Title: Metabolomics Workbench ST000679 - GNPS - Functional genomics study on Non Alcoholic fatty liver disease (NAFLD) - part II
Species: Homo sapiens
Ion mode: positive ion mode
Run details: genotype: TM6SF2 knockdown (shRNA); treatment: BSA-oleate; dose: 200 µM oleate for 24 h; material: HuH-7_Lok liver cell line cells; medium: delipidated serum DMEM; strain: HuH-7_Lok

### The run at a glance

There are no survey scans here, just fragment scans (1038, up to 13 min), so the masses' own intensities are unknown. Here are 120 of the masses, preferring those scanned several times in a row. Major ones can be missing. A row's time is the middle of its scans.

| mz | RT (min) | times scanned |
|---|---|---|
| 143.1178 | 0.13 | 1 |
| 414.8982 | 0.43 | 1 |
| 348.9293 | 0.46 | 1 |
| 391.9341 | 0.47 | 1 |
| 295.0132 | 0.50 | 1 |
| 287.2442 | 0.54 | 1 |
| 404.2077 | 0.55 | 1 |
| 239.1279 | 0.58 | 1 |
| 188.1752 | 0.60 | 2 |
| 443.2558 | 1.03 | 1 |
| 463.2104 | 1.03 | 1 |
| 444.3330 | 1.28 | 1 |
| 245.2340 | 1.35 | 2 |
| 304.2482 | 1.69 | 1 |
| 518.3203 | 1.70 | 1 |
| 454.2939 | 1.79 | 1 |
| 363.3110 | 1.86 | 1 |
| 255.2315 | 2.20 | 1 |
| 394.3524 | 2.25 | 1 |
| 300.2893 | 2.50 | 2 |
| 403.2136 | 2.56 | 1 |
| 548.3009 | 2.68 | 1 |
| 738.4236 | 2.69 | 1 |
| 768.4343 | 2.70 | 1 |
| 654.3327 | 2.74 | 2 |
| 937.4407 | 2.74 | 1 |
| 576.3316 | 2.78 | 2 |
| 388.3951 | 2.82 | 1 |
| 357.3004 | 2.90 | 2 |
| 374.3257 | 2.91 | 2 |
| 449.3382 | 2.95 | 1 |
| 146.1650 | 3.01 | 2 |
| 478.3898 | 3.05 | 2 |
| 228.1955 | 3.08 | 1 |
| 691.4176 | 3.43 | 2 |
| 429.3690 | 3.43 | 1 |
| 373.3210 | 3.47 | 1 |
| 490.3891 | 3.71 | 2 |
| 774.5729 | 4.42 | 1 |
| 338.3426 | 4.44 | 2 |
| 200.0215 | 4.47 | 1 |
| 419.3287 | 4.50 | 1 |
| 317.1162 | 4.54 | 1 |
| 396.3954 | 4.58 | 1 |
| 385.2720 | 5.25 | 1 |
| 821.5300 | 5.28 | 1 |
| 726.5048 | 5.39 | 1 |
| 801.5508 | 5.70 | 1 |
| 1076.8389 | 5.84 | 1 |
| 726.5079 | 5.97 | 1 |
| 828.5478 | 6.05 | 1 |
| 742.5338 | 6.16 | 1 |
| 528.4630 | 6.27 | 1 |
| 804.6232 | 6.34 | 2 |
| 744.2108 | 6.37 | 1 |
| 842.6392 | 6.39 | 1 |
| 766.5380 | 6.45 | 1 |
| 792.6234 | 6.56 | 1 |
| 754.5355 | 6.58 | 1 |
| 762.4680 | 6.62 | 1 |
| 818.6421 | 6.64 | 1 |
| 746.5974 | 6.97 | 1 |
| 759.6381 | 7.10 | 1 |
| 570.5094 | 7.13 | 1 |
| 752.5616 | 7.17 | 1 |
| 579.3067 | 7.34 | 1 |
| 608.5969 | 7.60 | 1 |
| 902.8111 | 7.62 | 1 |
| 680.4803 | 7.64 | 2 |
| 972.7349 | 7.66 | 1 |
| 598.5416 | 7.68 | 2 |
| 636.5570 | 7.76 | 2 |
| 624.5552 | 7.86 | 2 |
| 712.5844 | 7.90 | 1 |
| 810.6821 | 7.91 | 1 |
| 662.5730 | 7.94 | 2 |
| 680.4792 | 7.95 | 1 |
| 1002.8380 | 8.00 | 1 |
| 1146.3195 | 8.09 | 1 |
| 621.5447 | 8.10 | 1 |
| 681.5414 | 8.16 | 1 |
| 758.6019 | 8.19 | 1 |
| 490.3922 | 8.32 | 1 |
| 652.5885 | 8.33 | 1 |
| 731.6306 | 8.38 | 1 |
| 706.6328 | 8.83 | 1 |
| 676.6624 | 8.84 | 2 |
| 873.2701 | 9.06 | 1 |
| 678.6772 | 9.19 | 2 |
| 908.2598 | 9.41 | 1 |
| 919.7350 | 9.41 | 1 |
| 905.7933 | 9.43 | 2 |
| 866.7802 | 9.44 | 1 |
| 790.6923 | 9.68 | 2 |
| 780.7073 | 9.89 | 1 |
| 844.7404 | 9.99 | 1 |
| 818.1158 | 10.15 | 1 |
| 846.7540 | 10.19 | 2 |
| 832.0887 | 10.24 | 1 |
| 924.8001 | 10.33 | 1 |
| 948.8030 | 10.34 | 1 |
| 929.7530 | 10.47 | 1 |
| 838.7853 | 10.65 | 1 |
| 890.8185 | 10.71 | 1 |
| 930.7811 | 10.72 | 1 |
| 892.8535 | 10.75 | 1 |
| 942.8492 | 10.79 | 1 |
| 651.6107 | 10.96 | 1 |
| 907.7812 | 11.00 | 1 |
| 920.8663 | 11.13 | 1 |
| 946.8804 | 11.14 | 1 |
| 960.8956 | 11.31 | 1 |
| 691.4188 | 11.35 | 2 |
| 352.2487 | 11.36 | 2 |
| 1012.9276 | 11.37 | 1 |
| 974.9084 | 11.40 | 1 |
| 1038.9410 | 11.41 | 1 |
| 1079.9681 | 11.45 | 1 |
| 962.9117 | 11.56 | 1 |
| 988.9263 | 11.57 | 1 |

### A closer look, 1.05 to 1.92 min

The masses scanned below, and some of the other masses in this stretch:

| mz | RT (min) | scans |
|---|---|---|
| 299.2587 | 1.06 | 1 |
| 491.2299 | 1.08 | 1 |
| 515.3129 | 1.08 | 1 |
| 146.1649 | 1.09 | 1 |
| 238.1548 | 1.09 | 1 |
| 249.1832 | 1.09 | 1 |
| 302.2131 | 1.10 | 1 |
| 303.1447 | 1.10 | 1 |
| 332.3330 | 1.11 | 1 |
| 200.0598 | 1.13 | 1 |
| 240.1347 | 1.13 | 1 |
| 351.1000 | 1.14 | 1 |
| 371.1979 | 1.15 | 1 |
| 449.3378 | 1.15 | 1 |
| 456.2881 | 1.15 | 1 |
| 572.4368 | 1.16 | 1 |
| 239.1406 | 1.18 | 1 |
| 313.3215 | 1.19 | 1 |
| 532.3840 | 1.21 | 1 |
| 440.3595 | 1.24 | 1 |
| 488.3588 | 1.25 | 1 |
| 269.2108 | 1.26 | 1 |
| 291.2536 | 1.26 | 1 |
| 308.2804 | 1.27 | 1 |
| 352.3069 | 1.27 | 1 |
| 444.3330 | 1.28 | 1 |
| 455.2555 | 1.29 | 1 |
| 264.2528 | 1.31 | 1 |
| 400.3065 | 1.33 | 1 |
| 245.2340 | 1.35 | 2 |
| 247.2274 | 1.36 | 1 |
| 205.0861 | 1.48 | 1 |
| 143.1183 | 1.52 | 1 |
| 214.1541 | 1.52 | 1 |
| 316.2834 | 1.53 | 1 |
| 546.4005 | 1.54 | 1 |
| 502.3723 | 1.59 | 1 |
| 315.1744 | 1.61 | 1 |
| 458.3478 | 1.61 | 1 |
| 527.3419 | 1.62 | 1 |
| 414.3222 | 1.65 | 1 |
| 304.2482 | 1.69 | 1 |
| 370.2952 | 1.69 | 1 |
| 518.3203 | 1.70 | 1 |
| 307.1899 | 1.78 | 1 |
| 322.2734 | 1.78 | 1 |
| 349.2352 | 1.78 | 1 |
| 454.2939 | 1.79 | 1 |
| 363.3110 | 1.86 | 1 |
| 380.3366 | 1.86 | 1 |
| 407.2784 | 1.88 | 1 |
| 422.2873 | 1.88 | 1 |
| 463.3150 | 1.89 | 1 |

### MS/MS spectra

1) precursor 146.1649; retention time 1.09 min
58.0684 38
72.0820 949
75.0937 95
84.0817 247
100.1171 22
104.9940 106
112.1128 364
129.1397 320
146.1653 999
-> Tentative composition C7H20N3+. The call may need more than this one scan.

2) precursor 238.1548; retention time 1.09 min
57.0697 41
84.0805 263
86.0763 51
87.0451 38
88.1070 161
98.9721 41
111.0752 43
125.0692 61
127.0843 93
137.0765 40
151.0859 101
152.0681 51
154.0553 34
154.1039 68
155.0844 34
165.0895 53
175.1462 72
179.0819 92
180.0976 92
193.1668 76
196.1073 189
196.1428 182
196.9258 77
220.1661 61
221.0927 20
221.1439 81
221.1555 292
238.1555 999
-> Mass differences fit C3H6 to 196.1073, C3H9N to 179.0819. Low-mass fragments fit 87.0451 C4H7O2+, 84.0805 C5H10N+, 57.0697 C4H9+. Often a marker: 84.0805 (lysine or pipecolate immonium); isomers are possible.

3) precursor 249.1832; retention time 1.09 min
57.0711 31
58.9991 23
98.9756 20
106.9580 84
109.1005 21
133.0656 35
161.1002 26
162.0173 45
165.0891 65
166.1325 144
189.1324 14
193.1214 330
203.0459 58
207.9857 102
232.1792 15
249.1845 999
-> Tentative composition C16H25O2+. A better scan would help confirm this.

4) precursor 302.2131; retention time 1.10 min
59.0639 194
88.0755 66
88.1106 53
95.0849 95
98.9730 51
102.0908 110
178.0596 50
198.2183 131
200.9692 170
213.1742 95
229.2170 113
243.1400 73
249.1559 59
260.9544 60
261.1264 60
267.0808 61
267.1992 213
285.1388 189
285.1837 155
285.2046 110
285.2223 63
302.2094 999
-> Mass differences fit C3H9N to 243.1400. Low-mass fragments fit 95.0849 C7H11+, 88.0755 C4H10NO+.

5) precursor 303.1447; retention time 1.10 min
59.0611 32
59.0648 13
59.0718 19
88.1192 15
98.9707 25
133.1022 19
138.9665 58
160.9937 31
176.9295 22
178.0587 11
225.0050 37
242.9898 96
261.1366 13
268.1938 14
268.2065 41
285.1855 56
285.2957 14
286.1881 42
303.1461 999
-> Low-mass fragments fit 133.1022 C10H13+, 59.0611 C2H7N2+.

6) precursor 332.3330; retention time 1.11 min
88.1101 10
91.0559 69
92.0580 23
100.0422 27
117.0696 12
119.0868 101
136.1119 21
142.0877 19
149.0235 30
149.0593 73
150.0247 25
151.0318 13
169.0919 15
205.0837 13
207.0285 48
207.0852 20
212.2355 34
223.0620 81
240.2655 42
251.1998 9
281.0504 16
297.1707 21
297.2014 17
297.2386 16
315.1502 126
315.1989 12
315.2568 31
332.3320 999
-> Tentative composition C23H42N+. A better scan would help confirm this.

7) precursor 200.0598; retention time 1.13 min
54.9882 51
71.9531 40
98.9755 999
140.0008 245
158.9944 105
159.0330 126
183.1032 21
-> Reads as calcium adduct ion (CaC7H14NO3+). Estimated probability 0.58.

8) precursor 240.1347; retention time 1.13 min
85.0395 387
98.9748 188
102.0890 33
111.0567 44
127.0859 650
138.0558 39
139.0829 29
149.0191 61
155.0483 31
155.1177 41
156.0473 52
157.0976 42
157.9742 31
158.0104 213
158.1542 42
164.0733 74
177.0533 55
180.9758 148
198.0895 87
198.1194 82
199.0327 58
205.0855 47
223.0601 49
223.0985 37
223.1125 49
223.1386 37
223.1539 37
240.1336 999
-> Low-mass fragments fit 138.0558 C7H8NO2+, 85.0395 C3H5N2O+.

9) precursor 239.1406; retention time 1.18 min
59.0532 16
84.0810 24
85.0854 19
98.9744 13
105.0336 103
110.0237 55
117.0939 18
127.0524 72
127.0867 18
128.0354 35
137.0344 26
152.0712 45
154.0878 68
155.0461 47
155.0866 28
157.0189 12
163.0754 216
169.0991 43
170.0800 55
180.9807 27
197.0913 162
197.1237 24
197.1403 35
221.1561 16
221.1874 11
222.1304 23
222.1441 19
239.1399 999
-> Low-mass fragments fit 152.0712 C8H10NO2+, 128.0354 C5H6NO3+, 110.0237 C5H4NO2+, 84.0810 C5H10N+.

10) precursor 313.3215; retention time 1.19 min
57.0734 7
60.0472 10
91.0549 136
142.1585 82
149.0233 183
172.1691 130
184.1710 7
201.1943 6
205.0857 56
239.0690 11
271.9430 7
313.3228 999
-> C19H41N2O+; most likely C19H40N2O as [M+H]+. No structure assigned. Estimated probability 0.89. Class: Carboxylic acids and derivatives.
Annotated peaks: 91.0549 C7H7+ | 142.1585 C9H20N+ | 172.1691 C10H22NO+ | 313.3228 precursor

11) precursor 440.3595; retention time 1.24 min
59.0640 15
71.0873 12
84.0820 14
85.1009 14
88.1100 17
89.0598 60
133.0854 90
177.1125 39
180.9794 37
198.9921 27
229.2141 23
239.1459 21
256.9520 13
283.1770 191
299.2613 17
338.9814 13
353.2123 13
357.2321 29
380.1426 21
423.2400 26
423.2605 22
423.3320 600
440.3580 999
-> [M+NH4]+ of C22H46O7; a weak lead is CCCCCCCCCCOCCOCCOCCOCCOCCOCCO or something close to it. Estimated probability 0.58. Class: Organooxygen compounds.
Annotated peaks: 89.0598 C4H9O2+ | 133.0854 C6H13O3+ | 177.1125 C8H17O4+ | 283.1770 C12H27O7+ | 423.3320 C22H47O7+ (NH3 lost) | 440.3580 precursor

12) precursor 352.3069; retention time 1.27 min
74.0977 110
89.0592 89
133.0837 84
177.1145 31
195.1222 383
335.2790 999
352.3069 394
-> C18H42NO5+; most likely C18H38O5 as [M+NH4]+. No structure assigned. Estimated probability 0.92. Class: Organooxygen compounds.
Annotated peaks: 195.1222 C8H19O5+ | 335.2790 C18H39O5+ (NH3 lost) | 352.3069 precursor
Chance of each structure for C18H38O5 [M+NH4]+: 0.49 2-[2-[2-(2-decoxyethoxy)ethoxy]ethoxy]ethanol, CCCCCCCCCCOCCOCCOCCOCCO | 0.04 2-[2-[2-[2-(8-methylnonoxy)ethoxy]ethoxy]ethoxy]ethanol, CC(C)CCCCCCCOCCOCCOCCOCCO | 0.47 none of these

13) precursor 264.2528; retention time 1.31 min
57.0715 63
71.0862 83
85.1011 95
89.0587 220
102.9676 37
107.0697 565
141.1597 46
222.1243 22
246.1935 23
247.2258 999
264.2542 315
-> C14H34NO3+; most likely C14H30O3 as [M+NH4]+. No structure assigned. Estimated probability 0.93.
Annotated peaks: 71.0862 C5H11+ | 85.1011 C6H13+ | 107.0697 C4H11O3+ | 247.2258 C14H31O3+ (NH3 lost) | 264.2542 precursor
Chance of each structure for C14H30O3 [M+NH4]+: 0.42 2-(2-decoxyethoxy)ethanol, CCCCCCCCCCOCCOCCO | 0.05 2-[2-(8-methylnonoxy)ethoxy]ethanol, CC(C)CCCCCCCOCCOCCO | 0.04 2-[2-(3-methylnonoxy)ethoxy]ethanol, CCCCCCC(C)CCOCCOCCO | 0.03 2-[2-(7-methylnonoxy)ethoxy]ethanol, CCC(C)CCCCCCOCCOCCO | 0.46 none of these

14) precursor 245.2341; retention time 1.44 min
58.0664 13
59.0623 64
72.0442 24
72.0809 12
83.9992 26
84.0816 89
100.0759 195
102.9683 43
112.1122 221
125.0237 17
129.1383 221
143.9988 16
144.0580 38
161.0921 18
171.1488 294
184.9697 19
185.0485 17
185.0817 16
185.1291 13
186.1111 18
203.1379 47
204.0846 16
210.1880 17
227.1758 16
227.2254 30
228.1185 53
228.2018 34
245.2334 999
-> [M+H]+ of C12H28N4O; best candidate, uncertain: N1-acetylspermine, CC(=O)NCCCNCCCCNCCCN. The call may need more than this one scan. Estimated probability 0.54.
Annotated peaks: 72.0442 C3H6NO+ | 72.0809 C4H10N+ | 84.0816 C5H10N+ | 100.0759 C5H10NO+ | 112.1122 C7H14N+ | 129.1383 C7H17N2+ | 171.1488 C9H19N2O+ (C3H10N2 lost) | 245.2334 precursor
Chance of each structure for C12H28N4O [M+H]+: 0.54 N1-acetylspermine, CC(=O)NCCCNCCCCNCCCN | 0.46 none of these

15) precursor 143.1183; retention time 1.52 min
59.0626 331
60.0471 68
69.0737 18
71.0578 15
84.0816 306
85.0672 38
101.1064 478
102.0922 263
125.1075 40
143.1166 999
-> The ion is C7H15N2O+.

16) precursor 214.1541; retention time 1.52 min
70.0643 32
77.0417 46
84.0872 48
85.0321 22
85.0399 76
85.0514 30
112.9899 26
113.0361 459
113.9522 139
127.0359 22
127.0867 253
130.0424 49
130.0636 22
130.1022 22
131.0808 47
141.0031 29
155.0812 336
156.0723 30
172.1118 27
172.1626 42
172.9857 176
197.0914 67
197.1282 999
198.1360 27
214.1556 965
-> Tentative composition C10H20N3O2+. The call may need more than this one scan. Estimated probability 0.66.
Annotated peaks: 85.0399 C3H5N2O+ | 127.0867 C6H11N2O+ (C4H9NO lost) | 131.0808 C5H11N2O2+ (C5H9N lost) | 155.0812 C7H11N2O2+ (C3H9N lost) | 197.1282 C10H17N2O2+ (NH3 lost) | 214.1556 precursor

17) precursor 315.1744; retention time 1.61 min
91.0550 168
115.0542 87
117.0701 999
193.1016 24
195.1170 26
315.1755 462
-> Tentative composition C23H23O+. Estimated probability 0.78.
Annotated peaks: 91.0550 C7H7+ | 115.0542 C9H7+ | 117.0701 C9H9+ | 315.1755 precursor

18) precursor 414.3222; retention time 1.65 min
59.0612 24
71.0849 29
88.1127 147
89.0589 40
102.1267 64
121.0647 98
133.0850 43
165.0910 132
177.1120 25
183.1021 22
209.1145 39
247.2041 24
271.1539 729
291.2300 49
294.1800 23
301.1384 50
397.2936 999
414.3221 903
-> The ion is C23H44NO5+. Estimated probability 0.99.
Annotated peaks: 121.0647 C8H9O+ | 165.0910 C10H13O2+ | 271.1539 C14H23O5+ | 397.2936 C23H41O5+ (NH3 lost) | 414.3221 precursor

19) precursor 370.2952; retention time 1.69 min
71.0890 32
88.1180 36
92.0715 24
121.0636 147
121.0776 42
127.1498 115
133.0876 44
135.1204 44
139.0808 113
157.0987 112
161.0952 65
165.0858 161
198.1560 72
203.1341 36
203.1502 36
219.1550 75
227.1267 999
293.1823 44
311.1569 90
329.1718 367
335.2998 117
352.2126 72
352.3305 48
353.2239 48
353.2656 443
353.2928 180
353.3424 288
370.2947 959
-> The ion is C21H40NO4+. A better scan would help confirm this.

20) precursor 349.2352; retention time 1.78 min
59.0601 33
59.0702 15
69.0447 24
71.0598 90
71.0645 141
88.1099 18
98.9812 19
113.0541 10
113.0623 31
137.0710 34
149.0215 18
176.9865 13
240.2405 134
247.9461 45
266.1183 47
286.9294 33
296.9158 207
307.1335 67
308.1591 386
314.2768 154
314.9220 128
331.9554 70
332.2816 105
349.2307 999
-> Low-mass fragments fit 71.0598 C3H7N2+, 69.0447 C3H5N2+, 59.0601 C2H7N2+.

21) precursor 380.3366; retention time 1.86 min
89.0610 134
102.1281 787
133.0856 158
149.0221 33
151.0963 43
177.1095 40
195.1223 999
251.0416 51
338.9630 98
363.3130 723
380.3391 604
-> The ion is C20H46NO5+. Estimated probability 0.99. Class: Organooxygen compounds.
Annotated peaks: 151.0963 C6H15O4+ | 195.1223 C8H19O5+ | 363.3130 C20H43O5+ (NH3 lost) | 380.3391 precursor

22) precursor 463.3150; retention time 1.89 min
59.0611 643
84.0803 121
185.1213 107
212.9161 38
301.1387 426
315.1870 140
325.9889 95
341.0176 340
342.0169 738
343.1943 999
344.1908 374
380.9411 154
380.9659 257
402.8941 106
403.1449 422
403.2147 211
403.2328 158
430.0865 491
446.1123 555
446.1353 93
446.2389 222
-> Low-mass fragments fit 84.0803 C5H10N+, 59.0611 C2H7N2+.

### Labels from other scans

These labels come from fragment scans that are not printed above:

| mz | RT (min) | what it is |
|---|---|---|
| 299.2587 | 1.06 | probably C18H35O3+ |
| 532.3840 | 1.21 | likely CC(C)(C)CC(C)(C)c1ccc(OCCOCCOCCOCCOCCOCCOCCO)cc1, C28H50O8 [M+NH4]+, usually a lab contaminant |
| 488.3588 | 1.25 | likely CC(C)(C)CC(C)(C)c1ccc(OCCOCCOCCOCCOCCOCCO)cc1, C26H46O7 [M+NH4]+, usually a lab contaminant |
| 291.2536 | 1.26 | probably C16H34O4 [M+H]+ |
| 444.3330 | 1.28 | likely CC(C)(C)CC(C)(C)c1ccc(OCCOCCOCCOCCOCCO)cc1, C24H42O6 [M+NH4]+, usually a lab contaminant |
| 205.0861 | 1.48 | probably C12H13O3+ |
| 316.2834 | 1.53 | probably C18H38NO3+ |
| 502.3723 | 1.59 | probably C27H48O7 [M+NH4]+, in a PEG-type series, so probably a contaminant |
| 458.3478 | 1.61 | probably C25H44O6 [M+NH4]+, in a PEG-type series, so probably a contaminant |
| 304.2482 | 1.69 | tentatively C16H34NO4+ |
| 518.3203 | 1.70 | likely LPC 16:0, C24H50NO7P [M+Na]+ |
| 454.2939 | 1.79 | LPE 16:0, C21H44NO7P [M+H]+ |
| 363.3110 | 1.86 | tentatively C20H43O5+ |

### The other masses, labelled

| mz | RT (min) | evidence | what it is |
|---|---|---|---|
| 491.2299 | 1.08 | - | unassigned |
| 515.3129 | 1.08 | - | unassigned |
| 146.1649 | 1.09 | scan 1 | tentatively C7H20N3+ |
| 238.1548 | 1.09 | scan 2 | unassigned |
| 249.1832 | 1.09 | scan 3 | tentatively C16H25O2+ |
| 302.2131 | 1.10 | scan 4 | unassigned |
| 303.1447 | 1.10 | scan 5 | unassigned |
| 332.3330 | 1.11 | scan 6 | tentatively C23H42N+ |
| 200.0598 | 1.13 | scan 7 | probably a calcium adduct ion |
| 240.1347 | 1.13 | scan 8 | unassigned |
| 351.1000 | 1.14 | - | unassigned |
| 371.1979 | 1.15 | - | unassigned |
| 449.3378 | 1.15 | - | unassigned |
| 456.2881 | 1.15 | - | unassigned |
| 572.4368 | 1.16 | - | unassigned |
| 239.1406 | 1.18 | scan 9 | unassigned |
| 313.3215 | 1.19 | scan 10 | probably C19H40N2O [M+H]+ |
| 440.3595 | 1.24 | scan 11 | tentatively CCCCCCCCCCOCCOCCOCCOCCOCCOCCO or an isomer, C22H46O7 [M+NH4]+, usually a lab contaminant |
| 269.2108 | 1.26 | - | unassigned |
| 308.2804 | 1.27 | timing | probably [M+NH4]+ of the molecule that gives 291.2536 (C16H34O4) |
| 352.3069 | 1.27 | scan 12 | probably C18H38O5 [M+NH4]+, in a PEG-type series, so probably a contaminant |
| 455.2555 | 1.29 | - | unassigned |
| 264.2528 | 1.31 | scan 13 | probably C14H30O3 [M+NH4]+, in a PEG-type series, so probably a contaminant |
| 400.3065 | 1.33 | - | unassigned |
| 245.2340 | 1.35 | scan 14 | tentatively N1-acetylspermine, C12H28N4O [M+H]+ |
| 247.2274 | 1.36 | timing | probably [M+H]+ of the molecule that gives 264.2528 (C14H30O3), in a PEG-type series, so probably a contaminant |
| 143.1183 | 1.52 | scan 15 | probably C7H15N2O+ |
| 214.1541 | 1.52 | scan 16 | tentatively C10H20N3O2+ |
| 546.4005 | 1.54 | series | probably a PEG-type polymer or detergent, in a series with steps of C2H4O |
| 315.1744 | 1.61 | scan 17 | tentatively C23H23O+ |
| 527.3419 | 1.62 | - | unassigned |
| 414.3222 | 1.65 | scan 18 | C23H44NO5+, in a PEG-type series, so probably a contaminant |
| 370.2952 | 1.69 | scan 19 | probably C21H40NO4+, in a PEG-type series, so probably a contaminant |
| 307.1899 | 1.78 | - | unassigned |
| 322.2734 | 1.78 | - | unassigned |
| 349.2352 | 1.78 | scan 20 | unassigned |
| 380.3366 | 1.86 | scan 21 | C20H46NO5+ |
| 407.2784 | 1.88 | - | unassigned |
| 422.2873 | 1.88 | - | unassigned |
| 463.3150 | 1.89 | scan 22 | unassigned |

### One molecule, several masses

- At 1.26 min, 2 masses probably come from one molecule, C16H34O4: 291.2536 [M+H]+ and 308.2804 [M+NH4]+.
- At 1.31 min, 2 masses probably come from one molecule, C14H30O3, in a PEG-type series, so probably a contaminant: 264.2528 [M+NH4]+ and 247.2274 [M+H]+.